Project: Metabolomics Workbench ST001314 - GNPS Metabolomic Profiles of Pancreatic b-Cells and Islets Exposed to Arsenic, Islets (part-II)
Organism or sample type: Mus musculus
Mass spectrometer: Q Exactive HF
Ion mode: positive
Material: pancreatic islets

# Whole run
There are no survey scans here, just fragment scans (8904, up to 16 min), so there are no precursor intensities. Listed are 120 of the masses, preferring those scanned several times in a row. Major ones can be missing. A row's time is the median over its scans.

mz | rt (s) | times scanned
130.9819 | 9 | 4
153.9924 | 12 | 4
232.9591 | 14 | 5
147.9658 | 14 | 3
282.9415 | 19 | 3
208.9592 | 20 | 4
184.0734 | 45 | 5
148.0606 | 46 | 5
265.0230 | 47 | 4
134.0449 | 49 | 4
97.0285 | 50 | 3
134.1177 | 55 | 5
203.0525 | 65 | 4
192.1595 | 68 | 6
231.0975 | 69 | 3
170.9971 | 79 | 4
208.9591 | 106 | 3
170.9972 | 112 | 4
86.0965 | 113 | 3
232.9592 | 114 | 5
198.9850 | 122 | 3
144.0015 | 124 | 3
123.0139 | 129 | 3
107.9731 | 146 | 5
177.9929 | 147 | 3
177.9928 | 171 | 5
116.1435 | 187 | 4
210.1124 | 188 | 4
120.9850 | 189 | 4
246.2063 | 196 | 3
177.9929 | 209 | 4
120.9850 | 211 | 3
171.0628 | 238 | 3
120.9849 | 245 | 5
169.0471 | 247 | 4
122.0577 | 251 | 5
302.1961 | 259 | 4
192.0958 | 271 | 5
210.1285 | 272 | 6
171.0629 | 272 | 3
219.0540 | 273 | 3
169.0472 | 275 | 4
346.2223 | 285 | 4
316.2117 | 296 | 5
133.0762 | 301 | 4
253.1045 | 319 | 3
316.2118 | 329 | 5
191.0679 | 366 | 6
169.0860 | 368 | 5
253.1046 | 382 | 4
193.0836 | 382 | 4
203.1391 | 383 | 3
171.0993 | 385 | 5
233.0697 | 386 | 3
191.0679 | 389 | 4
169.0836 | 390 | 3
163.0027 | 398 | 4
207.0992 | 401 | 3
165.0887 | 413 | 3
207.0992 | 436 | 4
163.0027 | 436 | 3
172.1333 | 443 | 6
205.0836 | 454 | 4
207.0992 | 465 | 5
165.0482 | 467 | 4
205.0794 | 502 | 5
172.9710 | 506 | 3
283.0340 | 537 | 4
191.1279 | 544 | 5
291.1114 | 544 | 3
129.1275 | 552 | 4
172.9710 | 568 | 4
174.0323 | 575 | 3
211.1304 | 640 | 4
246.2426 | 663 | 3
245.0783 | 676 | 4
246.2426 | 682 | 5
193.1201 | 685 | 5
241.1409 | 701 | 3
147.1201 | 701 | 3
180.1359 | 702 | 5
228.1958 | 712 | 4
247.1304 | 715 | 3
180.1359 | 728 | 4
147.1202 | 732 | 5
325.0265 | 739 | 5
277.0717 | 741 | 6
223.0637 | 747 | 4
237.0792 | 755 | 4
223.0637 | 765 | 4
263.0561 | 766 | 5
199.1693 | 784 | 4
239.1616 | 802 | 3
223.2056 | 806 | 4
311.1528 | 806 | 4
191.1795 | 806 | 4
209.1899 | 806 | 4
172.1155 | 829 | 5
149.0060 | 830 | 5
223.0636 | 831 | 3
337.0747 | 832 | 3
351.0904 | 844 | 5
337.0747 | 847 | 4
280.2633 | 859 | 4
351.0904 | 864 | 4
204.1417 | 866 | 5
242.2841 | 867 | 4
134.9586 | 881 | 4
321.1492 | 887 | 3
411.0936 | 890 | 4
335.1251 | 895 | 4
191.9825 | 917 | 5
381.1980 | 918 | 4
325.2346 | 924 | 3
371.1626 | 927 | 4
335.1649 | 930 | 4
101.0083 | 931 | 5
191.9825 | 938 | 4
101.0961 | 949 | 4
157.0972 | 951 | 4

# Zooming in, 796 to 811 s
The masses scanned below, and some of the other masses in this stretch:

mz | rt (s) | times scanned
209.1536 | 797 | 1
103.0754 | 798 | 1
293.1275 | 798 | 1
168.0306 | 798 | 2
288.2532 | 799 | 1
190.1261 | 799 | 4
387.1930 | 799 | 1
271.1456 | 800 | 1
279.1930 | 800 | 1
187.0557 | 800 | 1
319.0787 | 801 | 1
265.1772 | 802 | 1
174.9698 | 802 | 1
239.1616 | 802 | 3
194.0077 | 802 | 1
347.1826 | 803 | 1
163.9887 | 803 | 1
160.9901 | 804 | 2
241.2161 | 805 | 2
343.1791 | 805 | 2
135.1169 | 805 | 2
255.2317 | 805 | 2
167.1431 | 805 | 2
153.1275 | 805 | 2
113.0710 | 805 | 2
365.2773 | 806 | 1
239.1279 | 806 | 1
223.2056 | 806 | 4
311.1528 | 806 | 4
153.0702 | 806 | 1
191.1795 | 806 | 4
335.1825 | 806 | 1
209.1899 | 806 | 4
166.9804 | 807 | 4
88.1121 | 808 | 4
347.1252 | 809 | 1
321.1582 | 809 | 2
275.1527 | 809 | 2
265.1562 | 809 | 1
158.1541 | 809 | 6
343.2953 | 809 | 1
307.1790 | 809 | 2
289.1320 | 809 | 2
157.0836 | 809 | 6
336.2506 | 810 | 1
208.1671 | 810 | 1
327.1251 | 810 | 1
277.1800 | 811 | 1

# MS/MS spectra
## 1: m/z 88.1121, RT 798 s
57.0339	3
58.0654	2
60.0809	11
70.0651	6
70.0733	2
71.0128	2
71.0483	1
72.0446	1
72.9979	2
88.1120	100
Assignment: Ion C5H14N+, likely [M+H]+ of C5H13N; structure open.

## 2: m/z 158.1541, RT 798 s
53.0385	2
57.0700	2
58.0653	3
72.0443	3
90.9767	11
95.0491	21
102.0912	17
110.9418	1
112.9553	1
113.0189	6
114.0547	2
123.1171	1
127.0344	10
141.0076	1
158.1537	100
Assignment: Best ion formula, uncertain: C9H20NO+.

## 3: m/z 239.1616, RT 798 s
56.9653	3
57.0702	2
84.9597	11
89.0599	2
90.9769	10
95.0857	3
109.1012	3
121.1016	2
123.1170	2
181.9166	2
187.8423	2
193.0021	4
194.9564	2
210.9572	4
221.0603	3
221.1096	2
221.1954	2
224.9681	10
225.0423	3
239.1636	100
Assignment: No annotation.

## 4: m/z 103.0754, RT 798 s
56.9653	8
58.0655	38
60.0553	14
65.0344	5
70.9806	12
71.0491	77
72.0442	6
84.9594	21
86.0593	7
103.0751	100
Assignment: Ion C5H11O2+, likely [M+H]+ of C5H10O2; structure open.

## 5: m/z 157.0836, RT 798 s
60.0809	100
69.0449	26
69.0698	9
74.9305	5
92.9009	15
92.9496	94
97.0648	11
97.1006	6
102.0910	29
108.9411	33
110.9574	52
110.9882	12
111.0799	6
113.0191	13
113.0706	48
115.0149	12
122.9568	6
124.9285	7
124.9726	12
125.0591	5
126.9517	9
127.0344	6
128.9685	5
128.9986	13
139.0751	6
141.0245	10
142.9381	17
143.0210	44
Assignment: No confident match or formula.

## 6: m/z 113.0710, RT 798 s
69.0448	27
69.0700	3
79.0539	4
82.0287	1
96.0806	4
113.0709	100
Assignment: [M+H]+ of C5H8N2O; best candidate, uncertain: OCCn1ccnc1. (p = 0.59).
Ranked candidates for C5H8N2O [M+H]+: OCCn1ccnc1, p=59%; none of these, p=41%
Peak assignments: 113.0709 = C5H9N2O+ precursor; 82.0287 = C4H4NO+; 69.0448 = C3H5N2+

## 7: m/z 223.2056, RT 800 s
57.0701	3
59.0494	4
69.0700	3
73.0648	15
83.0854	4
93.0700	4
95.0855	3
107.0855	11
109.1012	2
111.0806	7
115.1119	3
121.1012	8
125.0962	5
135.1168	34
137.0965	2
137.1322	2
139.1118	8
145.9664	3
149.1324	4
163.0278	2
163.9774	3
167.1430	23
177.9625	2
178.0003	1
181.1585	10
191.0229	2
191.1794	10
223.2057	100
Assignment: The ion is C15H27O+. (p = 1.00).
Peak assignments: 223.2057 = C15H27O+ precursor; 191.1794 = C14H23+; 181.1585 = C12H21O+; 167.1430 = C11H19O+; 149.1324 = C11H17+; 139.1118 = C9H15O+; 137.1322 = C10H17+; 137.0965 = C9H13O+; 135.1168 = C10H15+; 125.0962 = C8H13O+; 121.1012 = C9H13+; 115.1119 = C7H15O+; 111.0806 = C7H11O+; 109.1012 = C8H13+; 107.0855 = C8H11+; 95.0855 = C7H11+; 93.0700 = C7H9+; 83.0854 = C6H11+; 73.0648 = C4H9O+; 69.0700 = C5H9+; 59.0494 = C3H7O+; 57.0701 = C4H9+

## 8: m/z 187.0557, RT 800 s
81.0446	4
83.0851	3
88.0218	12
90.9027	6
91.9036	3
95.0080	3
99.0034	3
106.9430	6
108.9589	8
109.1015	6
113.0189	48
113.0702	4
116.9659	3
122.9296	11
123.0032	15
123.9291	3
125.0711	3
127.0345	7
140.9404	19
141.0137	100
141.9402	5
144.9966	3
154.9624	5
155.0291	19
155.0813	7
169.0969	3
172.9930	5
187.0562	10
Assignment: Losses from the precursor: CH4O to 155.0291, C2H6O to 141.0137.

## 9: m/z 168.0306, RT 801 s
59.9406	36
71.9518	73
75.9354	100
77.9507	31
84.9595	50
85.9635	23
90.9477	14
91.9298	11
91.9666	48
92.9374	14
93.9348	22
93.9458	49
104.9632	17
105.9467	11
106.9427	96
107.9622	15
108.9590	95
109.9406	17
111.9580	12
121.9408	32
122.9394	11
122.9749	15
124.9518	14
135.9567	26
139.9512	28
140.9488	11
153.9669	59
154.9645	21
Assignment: Likely inorganic or metal-containing ion. (p = 0.80)

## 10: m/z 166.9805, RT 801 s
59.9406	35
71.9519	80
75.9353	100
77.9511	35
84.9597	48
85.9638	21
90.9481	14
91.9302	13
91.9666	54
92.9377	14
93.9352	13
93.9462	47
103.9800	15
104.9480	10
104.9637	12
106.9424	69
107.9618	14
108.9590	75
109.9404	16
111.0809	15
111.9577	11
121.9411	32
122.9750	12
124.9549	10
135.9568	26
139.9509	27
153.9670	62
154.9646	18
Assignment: Likely inorganic or metal-containing ion. (p = 0.80)

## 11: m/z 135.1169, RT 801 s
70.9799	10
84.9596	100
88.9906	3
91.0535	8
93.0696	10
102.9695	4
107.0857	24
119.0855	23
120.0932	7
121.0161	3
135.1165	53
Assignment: The ion is C10H15+. Much of the strong signal is not assigned to this ion.

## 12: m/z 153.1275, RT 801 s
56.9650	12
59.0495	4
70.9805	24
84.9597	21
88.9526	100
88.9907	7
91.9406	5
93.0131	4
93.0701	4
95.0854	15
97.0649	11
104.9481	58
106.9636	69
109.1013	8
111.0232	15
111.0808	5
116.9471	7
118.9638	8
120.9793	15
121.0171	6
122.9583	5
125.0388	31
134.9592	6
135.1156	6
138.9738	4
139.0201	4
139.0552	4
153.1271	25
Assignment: Best ion formula, uncertain: C10H17O+. This ion alone may not settle the call. Much of the strong signal is not assigned to this ion.

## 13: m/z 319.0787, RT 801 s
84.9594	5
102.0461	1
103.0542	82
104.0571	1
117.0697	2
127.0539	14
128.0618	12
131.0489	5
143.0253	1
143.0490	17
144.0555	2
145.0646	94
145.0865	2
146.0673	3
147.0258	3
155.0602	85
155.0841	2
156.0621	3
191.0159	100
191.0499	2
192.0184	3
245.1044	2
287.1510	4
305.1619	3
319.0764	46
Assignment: Ion C20H15O2S+, likely [M+H]+ of C20H14O2S; structure open. (p = 0.99). Likely class: Naphthalenes.
Ranked candidates for C20H14O2S [M+H]+: 2-naphthalen-2-ylsulfonylnaphthalene, O=S(=O)(c1ccc2ccccc2c1)c1ccc2ccccc2c1, p=24%; 2-naphthalen-1-ylsulfonylnaphthalene, O=S(=O)(c1ccc2ccccc2c1)c1cccc2ccccc12, p=12%; 1-naphthalen-1-ylsulfonylnaphthalene, O=S(=O)(c1cccc2ccccc12)c1cccc2ccccc12, p=7%; none of these, p=57%
Peak assignments: 319.0764 = C20H15O2S+ precursor; 191.0159 = C10H7O2S+; 145.0646 = C10H9O+; 143.0490 = C10H7O+; 131.0489 = C9H7O+; 128.0618 = C10H8+•; 127.0539 = C10H7+; 103.0542 = C8H7+

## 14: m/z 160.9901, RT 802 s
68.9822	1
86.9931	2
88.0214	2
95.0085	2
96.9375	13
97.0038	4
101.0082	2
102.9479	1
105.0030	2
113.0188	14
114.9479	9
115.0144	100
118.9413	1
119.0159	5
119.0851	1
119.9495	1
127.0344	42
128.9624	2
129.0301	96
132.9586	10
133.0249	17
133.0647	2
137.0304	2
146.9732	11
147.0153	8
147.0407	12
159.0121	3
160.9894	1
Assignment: Likely magnesium adduct ion: MgC7H5OS+. (p = 0.63)

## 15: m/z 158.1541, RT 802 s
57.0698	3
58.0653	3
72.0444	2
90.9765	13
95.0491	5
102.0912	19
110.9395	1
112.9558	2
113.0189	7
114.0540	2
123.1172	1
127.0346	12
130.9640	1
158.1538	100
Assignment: Best ion formula, uncertain: C9H20NO+.

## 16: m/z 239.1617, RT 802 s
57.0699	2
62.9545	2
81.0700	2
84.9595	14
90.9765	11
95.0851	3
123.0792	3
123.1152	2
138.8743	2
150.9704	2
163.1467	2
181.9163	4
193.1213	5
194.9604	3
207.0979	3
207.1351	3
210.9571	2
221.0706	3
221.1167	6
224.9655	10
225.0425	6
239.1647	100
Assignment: Losses from the precursor: CH4O to 207.1351.

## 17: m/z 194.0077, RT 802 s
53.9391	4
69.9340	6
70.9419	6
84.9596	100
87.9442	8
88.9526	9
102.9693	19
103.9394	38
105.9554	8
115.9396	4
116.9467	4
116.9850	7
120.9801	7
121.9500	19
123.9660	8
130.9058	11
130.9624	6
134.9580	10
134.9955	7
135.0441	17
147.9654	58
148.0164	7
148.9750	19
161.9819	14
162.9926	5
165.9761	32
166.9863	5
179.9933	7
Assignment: Likely inorganic or metal-containing ion. (p = 0.80)

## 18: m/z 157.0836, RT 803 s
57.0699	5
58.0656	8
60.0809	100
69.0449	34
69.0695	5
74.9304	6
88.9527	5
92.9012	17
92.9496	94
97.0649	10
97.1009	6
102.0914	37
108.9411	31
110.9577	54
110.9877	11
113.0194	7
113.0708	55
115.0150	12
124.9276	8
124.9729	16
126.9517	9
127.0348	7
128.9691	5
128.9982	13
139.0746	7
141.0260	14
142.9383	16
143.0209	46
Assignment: No annotation.

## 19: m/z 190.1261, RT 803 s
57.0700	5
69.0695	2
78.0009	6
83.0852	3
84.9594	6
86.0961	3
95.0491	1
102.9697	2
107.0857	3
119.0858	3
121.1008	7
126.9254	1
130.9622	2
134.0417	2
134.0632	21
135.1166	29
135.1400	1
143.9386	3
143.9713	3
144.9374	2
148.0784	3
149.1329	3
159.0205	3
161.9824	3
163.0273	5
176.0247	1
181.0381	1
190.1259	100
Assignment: Best ion formula, uncertain: C9H20NOS+. (p = 0.86).
Peak assignments: 190.1259 = C9H20NOS+ precursor; 148.0784 = C6H14NOS+; 134.0632 = C5H12NOS+; 121.1008 = C9H13+; 107.0857 = C8H11+; 95.0491 = C6H7O+; 86.0961 = C5H12N+; 83.0852 = C6H11+; 78.0009 = CH4NOS+; 69.0695 = C5H9+; 57.0700 = C4H9+

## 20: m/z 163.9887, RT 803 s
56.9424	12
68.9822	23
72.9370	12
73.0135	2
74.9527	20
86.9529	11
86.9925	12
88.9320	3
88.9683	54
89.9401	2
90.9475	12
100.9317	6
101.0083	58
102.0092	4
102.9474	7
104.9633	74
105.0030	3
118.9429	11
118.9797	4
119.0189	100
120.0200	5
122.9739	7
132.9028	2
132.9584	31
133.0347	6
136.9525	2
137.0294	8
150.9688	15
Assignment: Likely inorganic or metal-containing ion. (p = 0.80)

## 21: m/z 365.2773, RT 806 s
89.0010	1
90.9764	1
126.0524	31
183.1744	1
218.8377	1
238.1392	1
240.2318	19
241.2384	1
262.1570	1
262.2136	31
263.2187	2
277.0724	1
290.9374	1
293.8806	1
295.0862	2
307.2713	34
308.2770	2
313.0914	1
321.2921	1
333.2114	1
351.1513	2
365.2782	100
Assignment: [M+Na]+ of C19H38N2O3: Lauramidopropyl betaine, CCCCCCCCCCCC(=O)NCCC[N+](C)(C)CC(=O)[O-], or an isomer much like it. (p = 0.93).
Peak assignments: 365.2782 = C19H38N2NaO3+ precursor; 307.2713 = C17H36N2NaO+; 262.2136 = C15H29NNaO+; 240.2318 = C15H30NO+; 126.0524 = C4H9NNaO2+

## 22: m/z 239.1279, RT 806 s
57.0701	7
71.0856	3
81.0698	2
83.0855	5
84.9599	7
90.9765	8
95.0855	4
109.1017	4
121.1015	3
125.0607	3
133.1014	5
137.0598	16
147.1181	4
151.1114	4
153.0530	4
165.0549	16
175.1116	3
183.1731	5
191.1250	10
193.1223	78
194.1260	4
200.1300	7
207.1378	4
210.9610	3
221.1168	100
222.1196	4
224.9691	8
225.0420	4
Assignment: Ion C13H19O4+, likely [M+H]+ of C13H18O4; structure open. (p = 0.94).
Peak assignments: 221.1168 = C13H17O3+; 193.1223 = C12H17O2+; 165.0549 = C9H9O3+; 151.1114 = C10H15O+; 137.0598 = C8H9O2+; 133.1014 = C10H13+; 95.0855 = C7H11+; 83.0855 = C6H11+; 57.0701 = C4H9+

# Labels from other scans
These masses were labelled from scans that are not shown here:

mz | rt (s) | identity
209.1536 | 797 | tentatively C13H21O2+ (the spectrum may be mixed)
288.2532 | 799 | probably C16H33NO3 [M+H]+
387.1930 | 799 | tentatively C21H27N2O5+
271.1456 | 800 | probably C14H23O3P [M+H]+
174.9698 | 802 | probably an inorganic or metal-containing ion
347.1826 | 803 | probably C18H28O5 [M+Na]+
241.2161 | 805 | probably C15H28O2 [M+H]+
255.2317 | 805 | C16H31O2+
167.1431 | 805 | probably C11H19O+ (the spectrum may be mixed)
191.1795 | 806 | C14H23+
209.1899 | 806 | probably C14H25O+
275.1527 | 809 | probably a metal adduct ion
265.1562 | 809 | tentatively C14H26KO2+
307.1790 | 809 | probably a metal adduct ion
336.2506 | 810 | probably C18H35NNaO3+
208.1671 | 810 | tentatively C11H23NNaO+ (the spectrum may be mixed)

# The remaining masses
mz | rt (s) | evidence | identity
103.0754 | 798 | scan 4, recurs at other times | probably C5H10O2 [M+H]+ (perhaps background, or a peak's tail)
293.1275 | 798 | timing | probably [M+Na]+ of the molecule that gives 271.1456 (C14H23O3P)
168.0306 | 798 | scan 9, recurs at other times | probably an inorganic or metal-containing ion (perhaps background, or a peak's tail)
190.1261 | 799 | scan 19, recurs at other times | tentatively C9H20NOS+ (perhaps background, or a peak's tail)
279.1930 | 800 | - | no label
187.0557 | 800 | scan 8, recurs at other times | no label (perhaps background, or a peak's tail)
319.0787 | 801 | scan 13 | probably C20H14O2S [M+H]+
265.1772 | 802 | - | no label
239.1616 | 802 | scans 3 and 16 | no label
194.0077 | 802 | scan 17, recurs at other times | probably an inorganic or metal-containing ion (perhaps background, or a peak's tail)
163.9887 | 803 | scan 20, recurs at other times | probably an inorganic or metal-containing ion (perhaps background, or a peak's tail)
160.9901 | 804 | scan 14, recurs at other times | probably a magnesium adduct ion (perhaps background, or a peak's tail)
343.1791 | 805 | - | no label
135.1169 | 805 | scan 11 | probably C10H15+ (the spectrum may be mixed)
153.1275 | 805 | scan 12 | tentatively C10H17O+ (the spectrum may be mixed)
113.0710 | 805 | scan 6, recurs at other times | tentatively OCCn1ccnc1, C5H8N2O [M+H]+ (perhaps background, or a peak's tail)
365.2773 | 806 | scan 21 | Lauramidopropyl betaine or an isomer, C19H38N2O3 [M+Na]+, usually a lab contaminant
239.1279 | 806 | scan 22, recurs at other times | probably C13H18O4 [M+H]+ (perhaps background, or a peak's tail)
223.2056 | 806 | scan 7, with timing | probably [M+H-H2O]+ of the molecule that gives 241.2161 (C15H28O2)
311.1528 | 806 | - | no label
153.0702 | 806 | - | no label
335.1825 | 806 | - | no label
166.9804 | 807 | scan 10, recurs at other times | probably an inorganic or metal-containing ion (perhaps background, or a peak's tail)
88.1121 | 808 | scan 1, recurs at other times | probably C5H13N [M+H]+ (perhaps background, or a peak's tail)
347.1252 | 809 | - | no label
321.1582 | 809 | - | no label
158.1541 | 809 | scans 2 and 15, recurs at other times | tentatively C9H20NO+ (perhaps background, or a peak's tail)
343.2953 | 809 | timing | probably [M+H]+ of the molecule that gives 365.2773 (Lauramidopropyl betaine or an isomer), usually a lab contaminant
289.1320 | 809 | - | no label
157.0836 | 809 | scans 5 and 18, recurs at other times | no label (perhaps background, or a peak's tail)
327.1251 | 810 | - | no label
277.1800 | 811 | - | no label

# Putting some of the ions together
- At 800 s, 2 masses probably come from one molecule, C14H23O3P: 271.1456 [M+H]+ and 293.1275 [M+Na]+.
- At 805 s, 2 masses probably come from one molecule, C15H28O2: 241.2161 [M+H]+ and 223.2056 [M+H-H2O]+.
- At 806 s, 2 masses probably come from one molecule, Lauramidopropyl betaine or an isomer (C19H38N2O3), usually a lab contaminant: 365.2773 [M+Na]+ and 343.2953 [M+H]+.